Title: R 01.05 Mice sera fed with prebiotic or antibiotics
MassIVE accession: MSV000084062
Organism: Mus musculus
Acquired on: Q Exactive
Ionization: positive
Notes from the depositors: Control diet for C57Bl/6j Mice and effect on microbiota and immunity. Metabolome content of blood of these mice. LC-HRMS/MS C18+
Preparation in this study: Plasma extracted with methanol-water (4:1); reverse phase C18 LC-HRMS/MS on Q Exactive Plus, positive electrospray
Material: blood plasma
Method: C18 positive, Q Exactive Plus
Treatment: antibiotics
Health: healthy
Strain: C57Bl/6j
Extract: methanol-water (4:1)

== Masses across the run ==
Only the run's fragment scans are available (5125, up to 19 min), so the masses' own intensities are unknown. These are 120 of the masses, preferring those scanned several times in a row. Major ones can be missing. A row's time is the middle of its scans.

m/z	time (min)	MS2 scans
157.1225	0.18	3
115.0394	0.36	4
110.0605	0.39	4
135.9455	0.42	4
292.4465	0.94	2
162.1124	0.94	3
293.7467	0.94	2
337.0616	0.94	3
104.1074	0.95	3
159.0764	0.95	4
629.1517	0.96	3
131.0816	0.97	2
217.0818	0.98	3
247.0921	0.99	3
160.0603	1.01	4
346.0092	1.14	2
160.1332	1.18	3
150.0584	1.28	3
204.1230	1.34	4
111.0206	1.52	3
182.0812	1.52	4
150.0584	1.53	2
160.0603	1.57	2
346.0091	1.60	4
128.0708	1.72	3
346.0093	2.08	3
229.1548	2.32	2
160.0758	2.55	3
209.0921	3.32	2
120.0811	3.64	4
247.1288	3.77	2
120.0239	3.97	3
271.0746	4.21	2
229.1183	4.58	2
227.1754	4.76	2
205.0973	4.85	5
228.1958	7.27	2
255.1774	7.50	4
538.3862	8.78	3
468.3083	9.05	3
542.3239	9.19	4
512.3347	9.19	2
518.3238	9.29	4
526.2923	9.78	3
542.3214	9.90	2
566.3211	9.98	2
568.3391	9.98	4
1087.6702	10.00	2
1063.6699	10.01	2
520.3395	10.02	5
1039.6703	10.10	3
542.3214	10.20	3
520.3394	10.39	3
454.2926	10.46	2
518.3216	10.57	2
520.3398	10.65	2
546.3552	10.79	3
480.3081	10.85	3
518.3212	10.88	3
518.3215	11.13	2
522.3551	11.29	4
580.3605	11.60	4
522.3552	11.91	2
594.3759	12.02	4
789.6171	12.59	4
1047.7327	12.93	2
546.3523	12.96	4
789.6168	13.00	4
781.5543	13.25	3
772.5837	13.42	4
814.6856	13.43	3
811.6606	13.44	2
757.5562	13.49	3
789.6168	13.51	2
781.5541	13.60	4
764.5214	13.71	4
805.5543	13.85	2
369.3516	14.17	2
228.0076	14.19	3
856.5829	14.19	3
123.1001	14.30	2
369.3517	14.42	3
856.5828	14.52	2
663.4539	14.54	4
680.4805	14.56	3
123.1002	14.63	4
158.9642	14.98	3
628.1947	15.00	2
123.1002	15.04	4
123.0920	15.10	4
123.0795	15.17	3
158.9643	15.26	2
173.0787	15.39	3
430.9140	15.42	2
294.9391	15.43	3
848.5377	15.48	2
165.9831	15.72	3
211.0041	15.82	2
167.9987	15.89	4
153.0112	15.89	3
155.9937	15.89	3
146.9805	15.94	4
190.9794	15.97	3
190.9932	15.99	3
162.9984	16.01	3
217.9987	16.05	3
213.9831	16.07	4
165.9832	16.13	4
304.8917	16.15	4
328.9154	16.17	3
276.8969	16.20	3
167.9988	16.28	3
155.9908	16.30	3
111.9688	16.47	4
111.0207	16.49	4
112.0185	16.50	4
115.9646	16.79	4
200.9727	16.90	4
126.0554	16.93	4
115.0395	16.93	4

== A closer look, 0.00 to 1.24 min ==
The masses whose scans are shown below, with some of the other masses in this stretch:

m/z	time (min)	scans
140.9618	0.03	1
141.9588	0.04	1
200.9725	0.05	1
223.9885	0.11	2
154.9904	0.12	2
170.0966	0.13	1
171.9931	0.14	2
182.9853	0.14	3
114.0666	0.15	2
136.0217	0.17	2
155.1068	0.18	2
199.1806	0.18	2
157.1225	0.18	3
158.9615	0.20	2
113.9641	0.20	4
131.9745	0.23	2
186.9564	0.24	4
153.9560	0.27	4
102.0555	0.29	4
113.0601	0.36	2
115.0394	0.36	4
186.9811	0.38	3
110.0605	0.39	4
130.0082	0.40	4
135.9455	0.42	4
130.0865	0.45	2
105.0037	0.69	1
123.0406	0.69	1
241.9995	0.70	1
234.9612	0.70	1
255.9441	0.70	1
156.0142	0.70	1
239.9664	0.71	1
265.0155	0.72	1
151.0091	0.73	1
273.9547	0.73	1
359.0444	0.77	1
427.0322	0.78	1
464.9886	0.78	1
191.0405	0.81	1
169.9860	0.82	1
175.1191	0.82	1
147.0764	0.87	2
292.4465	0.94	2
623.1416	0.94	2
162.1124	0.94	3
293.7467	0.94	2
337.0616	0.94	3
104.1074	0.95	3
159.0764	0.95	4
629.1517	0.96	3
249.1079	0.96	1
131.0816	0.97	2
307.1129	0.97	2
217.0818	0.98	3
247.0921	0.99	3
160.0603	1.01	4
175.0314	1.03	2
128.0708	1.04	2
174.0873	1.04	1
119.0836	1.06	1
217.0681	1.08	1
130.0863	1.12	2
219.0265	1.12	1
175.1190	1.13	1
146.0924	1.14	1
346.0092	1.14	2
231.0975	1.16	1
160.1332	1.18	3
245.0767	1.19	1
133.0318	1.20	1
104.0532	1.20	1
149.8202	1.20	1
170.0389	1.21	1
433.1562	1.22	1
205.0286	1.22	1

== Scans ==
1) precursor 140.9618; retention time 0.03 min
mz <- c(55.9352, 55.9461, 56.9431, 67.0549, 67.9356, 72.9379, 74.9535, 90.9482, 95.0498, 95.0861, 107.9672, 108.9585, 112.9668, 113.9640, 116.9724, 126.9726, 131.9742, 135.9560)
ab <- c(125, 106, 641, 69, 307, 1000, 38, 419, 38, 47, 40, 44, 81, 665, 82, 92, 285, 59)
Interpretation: Reads as inorganic or metal-containing ion.

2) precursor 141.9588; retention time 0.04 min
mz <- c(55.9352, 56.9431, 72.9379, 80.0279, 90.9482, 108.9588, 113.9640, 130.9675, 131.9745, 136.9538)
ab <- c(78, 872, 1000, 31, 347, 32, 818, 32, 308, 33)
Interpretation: Reads as inorganic or metal-containing ion.

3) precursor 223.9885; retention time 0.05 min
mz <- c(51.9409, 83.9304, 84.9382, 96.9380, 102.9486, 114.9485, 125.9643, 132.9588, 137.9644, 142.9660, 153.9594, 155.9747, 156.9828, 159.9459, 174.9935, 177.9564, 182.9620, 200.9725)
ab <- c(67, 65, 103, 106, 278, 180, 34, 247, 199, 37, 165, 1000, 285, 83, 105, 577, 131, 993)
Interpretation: Reads as inorganic or metal-containing ion.

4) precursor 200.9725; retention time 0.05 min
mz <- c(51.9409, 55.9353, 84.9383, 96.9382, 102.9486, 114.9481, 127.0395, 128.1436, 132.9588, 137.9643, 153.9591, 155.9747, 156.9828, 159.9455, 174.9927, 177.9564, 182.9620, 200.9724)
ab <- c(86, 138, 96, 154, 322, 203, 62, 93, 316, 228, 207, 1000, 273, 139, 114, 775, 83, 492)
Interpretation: Reads as inorganic or metal-containing ion.

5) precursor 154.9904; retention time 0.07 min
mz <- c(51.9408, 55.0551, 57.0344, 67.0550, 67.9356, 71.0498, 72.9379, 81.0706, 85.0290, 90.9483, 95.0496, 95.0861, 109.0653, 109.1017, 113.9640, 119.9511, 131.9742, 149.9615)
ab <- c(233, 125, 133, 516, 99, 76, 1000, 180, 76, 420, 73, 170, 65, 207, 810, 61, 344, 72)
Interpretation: Likely iron adduct ion: FeC4H7N2O+.

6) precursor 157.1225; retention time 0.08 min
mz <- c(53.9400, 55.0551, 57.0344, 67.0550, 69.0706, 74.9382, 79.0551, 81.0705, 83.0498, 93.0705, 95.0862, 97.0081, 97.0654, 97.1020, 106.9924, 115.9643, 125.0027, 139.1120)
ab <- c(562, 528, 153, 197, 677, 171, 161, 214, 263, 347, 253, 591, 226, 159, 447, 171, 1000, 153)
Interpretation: C9H17O2+; most likely C9H16O2 as [M+H]+. No structure assigned.
Fragment ions:
  m/z 139.1120 C9H15O+ loss of H2O
  m/z 97.1020 C7H13+ loss of C2H4O2
  m/z 97.0654 C6H9O+ loss of C3H8O
  m/z 95.0862 C7H11+ loss of C2H6O2
  m/z 93.0705 C7H9+
  m/z 83.0498 C5H7O+ loss of C4H10O
  m/z 81.0705 C6H9+ loss of C3H8O2
  m/z 79.0551 C6H7+
  m/z 69.0706 C5H9+ loss of C4H8O2
  m/z 67.0550 C5H7+ loss of C4H10O2
  m/z 57.0344 C3H5O+ loss of C6H12O
  m/z 55.0551 C4H7+ loss of C5H10O2

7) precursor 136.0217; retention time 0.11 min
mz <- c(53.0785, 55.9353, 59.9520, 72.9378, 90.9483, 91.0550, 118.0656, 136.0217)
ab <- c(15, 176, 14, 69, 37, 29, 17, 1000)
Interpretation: Reads as inorganic or metal-containing ion.

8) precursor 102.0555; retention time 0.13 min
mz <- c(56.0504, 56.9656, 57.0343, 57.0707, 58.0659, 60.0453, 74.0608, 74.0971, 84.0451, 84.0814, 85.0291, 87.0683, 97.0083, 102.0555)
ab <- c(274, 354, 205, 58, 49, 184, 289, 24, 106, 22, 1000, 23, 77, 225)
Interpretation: C4H8NO2+; most likely C4H7NO2 as [M+H]+. No structure assigned.
Ranked candidates for C4H7NO2 [M+H]+:
  Acetoacetamide, CC(=O)CC(N)=O, p=27%
  something else, p=73%
Fragment ions:
  m/z 102.0555 C4H8NO2+ (precursor)
  m/z 85.0291 C4H5O2+ loss of NH3
  m/z 84.0451 C4H6NO+ loss of H2O
  m/z 74.0608 C3H8NO+ loss of CO
  m/z 60.0453 C2H6NO+ loss of C2H2O
  m/z 58.0659 C3H8N+ loss of CO2
  m/z 57.0343 C3H5O+ loss of CH3NO
  m/z 56.0504 C3H6N+ loss of CH2O2

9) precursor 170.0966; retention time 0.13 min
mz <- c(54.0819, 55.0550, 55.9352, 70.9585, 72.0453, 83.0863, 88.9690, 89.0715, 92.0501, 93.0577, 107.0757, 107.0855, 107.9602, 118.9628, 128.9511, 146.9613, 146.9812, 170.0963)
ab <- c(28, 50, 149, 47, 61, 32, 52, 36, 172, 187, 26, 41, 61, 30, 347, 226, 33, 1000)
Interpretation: Tentative composition C12H12N+.

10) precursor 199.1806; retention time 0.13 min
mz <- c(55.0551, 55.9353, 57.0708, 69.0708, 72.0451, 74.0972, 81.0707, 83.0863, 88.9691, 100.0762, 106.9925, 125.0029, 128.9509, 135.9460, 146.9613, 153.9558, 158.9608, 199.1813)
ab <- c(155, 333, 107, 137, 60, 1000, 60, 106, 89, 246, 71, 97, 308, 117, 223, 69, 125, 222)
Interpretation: Tentative composition C11H23N2O+.
Ranked candidates for C11H22N2O [M+H]+:
  3-cyclohexyl-1,1-diethylurea, CCN(CC)C(=O)NC1CCCCC1, p=35%
  something else, p=65%
Fragment ions:
  m/z 199.1813 C11H23N2O+ (precursor)
  m/z 100.0762 C5H10NO+ loss of C6H13N
  m/z 83.0863 C6H11+ loss of C5H12N2O
  m/z 81.0707 C6H9+ loss of C5H14N2O
  m/z 74.0972 C4H12N+ loss of C7H11NO
  m/z 72.0451 C3H6NO+ loss of C8H17N
  m/z 69.0708 C5H9+ loss of C6H14N2O
  m/z 57.0708 C4H9+ loss of C7H14N2O
  m/z 55.0551 C4H7+ loss of C7H16N2O

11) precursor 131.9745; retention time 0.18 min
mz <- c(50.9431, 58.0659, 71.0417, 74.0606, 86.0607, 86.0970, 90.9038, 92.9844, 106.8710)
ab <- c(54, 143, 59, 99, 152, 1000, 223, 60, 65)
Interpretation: No annotation.

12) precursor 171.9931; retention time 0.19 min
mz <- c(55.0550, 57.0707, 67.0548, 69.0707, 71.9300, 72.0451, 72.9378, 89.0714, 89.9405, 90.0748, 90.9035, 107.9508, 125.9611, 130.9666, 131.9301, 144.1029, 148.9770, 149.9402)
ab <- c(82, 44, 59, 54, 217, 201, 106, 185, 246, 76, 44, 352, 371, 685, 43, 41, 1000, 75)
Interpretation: Reads as inorganic or metal-containing ion.

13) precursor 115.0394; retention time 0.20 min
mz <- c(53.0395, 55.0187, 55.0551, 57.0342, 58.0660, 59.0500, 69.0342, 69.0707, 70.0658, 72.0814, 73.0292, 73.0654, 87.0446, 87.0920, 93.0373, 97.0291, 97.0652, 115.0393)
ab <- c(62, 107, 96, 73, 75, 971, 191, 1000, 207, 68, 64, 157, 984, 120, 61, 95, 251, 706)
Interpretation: Precursor loses CO to 87.0446, CH2O2 to 69.0342, C2H4O2 to 55.0187. By mass alone: 97.0291 C5H5O2+, 87.0446 C4H7O2+, 73.0292 C3H5O2+, 69.0342 C4H5O+, 59.0500 C3H7O+, 57.0342 C3H5O+, 55.0551 C4H7+, 55.0187 C3H3O+.

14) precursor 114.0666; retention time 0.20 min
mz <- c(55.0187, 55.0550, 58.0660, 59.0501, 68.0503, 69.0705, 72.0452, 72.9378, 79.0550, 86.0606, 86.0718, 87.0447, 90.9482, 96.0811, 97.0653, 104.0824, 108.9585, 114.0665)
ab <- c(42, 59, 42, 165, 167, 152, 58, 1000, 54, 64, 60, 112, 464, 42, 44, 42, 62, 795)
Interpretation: Tentative composition C4H8N3O+.

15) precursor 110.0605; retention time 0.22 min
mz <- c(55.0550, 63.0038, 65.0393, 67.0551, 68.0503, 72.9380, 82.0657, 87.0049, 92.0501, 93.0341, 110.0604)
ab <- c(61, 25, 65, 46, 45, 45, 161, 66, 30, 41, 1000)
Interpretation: Tentative composition C6H8NO+.
Ranked candidates for C6H7NO [M+H]+:
  6-methyl-2-azabicyclo[2.2.0]hex-5-en-3-one, CC1=CC2C(=O)NC12, p=11%
  1-azacyclohept-3-yn-2-one, O=C1C#CCCCN1, p=6%
  Vince lactam, O=C1NC2C=CC1C2, p=5%
  3-Aminophenol, Nc1cccc(O)c1, p=5%
  something else, p=73%
Fragment ions:
  m/z 110.0604 C6H8NO+ (precursor)
  m/z 93.0341 C6H5O+ loss of NH3
  m/z 92.0501 C6H6N+ loss of H2O
  m/z 82.0657 C5H8N+ loss of CO
  m/z 68.0503 C4H6N+ loss of C2H2O
  m/z 67.0551 C5H7+ loss of HNCO
  m/z 65.0393 C5H5+ loss of CH3NO
  m/z 55.0550 C4H7+ loss of C2HNO

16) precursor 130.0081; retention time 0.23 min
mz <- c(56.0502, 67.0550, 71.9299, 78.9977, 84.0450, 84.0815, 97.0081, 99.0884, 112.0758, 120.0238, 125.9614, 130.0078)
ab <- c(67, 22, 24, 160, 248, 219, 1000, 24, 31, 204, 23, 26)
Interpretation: Likely aluminium adduct ion: AlC3H5NO3+.

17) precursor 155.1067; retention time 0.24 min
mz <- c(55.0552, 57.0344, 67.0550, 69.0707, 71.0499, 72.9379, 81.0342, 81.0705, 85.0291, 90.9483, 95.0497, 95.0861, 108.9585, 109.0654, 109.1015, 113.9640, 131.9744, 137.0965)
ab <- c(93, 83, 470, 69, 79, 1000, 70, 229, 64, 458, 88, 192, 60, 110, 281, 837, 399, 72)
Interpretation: C9H15O2+; most likely C9H14O2 as [M+H]+. No structure assigned. Much of the strong signal is not assigned to this ion.

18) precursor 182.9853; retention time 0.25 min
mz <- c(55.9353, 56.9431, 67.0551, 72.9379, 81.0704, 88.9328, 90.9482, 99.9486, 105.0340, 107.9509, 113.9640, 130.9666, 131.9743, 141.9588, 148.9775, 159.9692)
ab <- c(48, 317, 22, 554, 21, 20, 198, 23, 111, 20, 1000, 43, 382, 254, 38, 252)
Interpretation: Reads as inorganic or metal-containing ion.

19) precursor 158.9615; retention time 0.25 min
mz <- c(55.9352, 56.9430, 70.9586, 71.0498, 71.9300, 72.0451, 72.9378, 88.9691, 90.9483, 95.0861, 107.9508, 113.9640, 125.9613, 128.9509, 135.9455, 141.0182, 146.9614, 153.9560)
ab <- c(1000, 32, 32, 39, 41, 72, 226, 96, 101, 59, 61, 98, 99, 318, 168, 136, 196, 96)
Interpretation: Reads as salt cluster ion.

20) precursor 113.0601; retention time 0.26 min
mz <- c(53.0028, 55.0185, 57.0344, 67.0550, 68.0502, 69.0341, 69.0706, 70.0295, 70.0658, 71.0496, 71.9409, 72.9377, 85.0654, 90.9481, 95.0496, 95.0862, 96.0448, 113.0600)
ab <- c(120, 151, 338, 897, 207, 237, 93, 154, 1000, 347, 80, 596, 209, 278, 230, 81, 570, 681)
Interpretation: Precursor loses H2O to 95.0496, CO to 85.0654, C2H2O to 71.0496, CH2O2 to 67.0550. By mass alone: 95.0496 C6H7O+, 85.0654 C5H9O+, 71.0496 C4H7O+, 70.0295 C3H4NO+, 69.0706 C5H9+, 69.0341 C4H5O+, 68.0502 C4H6N+, 67.0550 C5H7+, 57.0344 C3H5O+, 55.0185 C3H3O+.

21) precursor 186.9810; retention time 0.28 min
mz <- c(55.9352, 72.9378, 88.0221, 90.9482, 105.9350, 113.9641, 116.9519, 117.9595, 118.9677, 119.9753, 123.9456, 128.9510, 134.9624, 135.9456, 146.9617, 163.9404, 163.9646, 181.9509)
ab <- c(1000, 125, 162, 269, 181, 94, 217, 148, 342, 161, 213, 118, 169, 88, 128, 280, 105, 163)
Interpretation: Reads as inorganic or metal-containing ion.

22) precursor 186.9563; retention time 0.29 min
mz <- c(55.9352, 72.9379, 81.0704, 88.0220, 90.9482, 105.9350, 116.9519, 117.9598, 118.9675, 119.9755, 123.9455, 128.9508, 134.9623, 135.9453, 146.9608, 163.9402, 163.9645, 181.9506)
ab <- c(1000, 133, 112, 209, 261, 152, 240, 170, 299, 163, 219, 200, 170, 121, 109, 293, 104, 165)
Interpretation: Reads as inorganic or metal-containing ion.

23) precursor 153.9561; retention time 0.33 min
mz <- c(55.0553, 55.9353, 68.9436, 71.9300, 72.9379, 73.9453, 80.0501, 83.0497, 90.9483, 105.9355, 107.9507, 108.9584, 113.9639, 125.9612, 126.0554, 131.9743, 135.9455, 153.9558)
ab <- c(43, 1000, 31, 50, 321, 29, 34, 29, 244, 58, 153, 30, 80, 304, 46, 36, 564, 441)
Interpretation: Reads as inorganic or metal-containing ion.

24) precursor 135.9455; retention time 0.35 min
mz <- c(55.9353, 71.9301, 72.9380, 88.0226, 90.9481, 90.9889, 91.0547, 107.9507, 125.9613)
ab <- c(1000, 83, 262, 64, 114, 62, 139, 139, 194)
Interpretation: Reads as inorganic or metal-containing ion.

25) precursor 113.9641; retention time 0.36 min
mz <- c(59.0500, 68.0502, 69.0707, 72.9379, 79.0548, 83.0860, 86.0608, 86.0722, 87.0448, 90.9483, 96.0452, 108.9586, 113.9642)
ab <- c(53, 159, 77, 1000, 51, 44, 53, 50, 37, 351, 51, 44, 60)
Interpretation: Likely iron adduct ion: FeC2H4NO+.

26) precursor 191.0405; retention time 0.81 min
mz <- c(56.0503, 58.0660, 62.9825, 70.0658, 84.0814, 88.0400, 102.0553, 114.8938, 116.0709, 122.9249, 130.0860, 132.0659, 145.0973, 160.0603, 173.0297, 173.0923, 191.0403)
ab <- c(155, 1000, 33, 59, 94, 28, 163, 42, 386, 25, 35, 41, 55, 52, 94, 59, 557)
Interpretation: No confident match or formula.

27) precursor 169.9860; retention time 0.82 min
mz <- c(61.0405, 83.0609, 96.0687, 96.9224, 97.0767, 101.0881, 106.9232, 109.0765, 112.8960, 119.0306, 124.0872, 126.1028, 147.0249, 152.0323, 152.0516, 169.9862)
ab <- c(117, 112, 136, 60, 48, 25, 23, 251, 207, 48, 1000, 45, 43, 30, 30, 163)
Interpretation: Unknown.

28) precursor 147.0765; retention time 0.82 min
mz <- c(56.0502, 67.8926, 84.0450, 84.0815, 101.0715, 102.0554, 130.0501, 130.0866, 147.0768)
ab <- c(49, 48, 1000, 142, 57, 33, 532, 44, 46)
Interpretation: [M+H]+, C5H10N2O3, N=C(O)CCC(N)C(=O)O, Glutamine [level 2].
Fragment ions:
  m/z 147.0768 C5H11N2O3+ (precursor)
  m/z 130.0501 C5H8NO3+ loss of NH3
  m/z 102.0554 C4H8NO2+ loss of CH3NO
  m/z 101.0715 C4H9N2O+ loss of CH2O2
  m/z 84.0450 C4H6NO+ loss of CH5NO2
  m/z 56.0502 C3H6N+ loss of C2H5NO3

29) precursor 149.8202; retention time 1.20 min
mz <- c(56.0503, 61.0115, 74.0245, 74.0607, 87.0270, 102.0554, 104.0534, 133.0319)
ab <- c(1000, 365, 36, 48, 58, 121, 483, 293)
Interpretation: No confident match or formula.

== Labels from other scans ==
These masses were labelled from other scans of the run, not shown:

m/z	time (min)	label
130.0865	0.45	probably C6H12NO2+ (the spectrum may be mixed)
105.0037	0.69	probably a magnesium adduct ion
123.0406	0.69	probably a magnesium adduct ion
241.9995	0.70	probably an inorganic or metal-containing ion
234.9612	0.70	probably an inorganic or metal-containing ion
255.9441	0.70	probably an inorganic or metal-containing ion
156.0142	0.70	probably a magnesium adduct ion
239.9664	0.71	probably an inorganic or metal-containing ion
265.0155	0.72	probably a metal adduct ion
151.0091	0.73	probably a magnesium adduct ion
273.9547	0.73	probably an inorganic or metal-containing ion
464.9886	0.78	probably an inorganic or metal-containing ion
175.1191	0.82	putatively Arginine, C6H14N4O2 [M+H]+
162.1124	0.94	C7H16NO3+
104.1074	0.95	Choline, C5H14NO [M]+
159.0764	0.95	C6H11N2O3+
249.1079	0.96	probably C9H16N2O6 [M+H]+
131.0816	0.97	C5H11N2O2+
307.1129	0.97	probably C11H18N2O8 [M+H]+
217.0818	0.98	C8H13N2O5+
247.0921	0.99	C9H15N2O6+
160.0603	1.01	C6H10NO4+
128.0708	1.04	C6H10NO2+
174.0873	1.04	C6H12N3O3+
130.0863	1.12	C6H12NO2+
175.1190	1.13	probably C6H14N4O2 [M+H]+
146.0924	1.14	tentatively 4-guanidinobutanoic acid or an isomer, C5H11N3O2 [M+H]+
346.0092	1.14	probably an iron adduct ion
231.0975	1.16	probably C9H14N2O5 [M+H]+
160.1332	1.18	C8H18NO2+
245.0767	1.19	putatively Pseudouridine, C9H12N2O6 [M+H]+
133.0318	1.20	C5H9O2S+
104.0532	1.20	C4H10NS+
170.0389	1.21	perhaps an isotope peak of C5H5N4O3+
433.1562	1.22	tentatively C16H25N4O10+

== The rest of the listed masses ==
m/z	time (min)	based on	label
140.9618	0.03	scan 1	probably an inorganic or metal-containing ion
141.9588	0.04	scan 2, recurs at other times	probably an inorganic or metal-containing ion (perhaps background, or a peak's tail)
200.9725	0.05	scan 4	probably an inorganic or metal-containing ion
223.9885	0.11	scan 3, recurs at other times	probably an inorganic or metal-containing ion (perhaps background, or a peak's tail)
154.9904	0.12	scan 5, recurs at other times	probably an iron adduct ion (perhaps background, or a peak's tail)
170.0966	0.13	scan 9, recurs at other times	tentatively C12H12N+ (perhaps background, or a peak's tail)
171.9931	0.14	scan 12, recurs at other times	probably an inorganic or metal-containing ion (perhaps background, or a peak's tail)
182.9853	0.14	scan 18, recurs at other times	probably an inorganic or metal-containing ion (perhaps background, or a peak's tail)
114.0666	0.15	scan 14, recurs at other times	tentatively C4H8N3O+ (perhaps background, or a peak's tail)
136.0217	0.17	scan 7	probably an inorganic or metal-containing ion
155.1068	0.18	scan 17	probably C9H14O2 [M+H]+ (the spectrum may be mixed)
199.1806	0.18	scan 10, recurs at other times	tentatively C11H23N2O+ (perhaps background, or a peak's tail)
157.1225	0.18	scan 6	probably C9H16O2 [M+H]+
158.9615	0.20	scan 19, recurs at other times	probably a salt cluster ion (perhaps background, or a peak's tail)
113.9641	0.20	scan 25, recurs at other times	probably an iron adduct ion (perhaps background, or a peak's tail)
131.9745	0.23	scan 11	not assigned
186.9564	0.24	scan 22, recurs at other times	probably an inorganic or metal-containing ion (perhaps background, or a peak's tail)
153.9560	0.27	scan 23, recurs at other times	probably an inorganic or metal-containing ion (perhaps background, or a peak's tail)
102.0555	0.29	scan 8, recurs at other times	probably C4H7NO2 [M+H]+ (perhaps background, or a peak's tail)
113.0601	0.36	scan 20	not assigned
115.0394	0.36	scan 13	not assigned
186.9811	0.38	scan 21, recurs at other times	probably an inorganic or metal-containing ion (perhaps background, or a peak's tail)
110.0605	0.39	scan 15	tentatively C6H8NO+
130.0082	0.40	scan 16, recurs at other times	probably an aluminium adduct ion (perhaps background, or a peak's tail)
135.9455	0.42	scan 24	probably an inorganic or metal-containing ion
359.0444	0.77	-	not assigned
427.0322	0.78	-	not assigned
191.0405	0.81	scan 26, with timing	probably [M+2Na-H]+ of the molecule that gives 147.0764 (putatively Glutamine)
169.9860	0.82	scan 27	not assigned
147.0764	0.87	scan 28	putatively Glutamine, C5H10N2O3 [M+H]+
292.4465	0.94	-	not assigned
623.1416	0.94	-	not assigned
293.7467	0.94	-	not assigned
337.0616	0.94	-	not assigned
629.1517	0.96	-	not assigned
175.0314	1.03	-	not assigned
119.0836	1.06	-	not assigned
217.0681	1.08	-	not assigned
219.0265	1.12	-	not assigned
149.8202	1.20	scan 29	not assigned
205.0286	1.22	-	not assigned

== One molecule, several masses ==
- At 0.87 min, 2 masses probably come from one molecule, putatively Glutamine (C5H10N2O3): 147.0764 [M+H]+ and 191.0405 [M+2Na-H]+.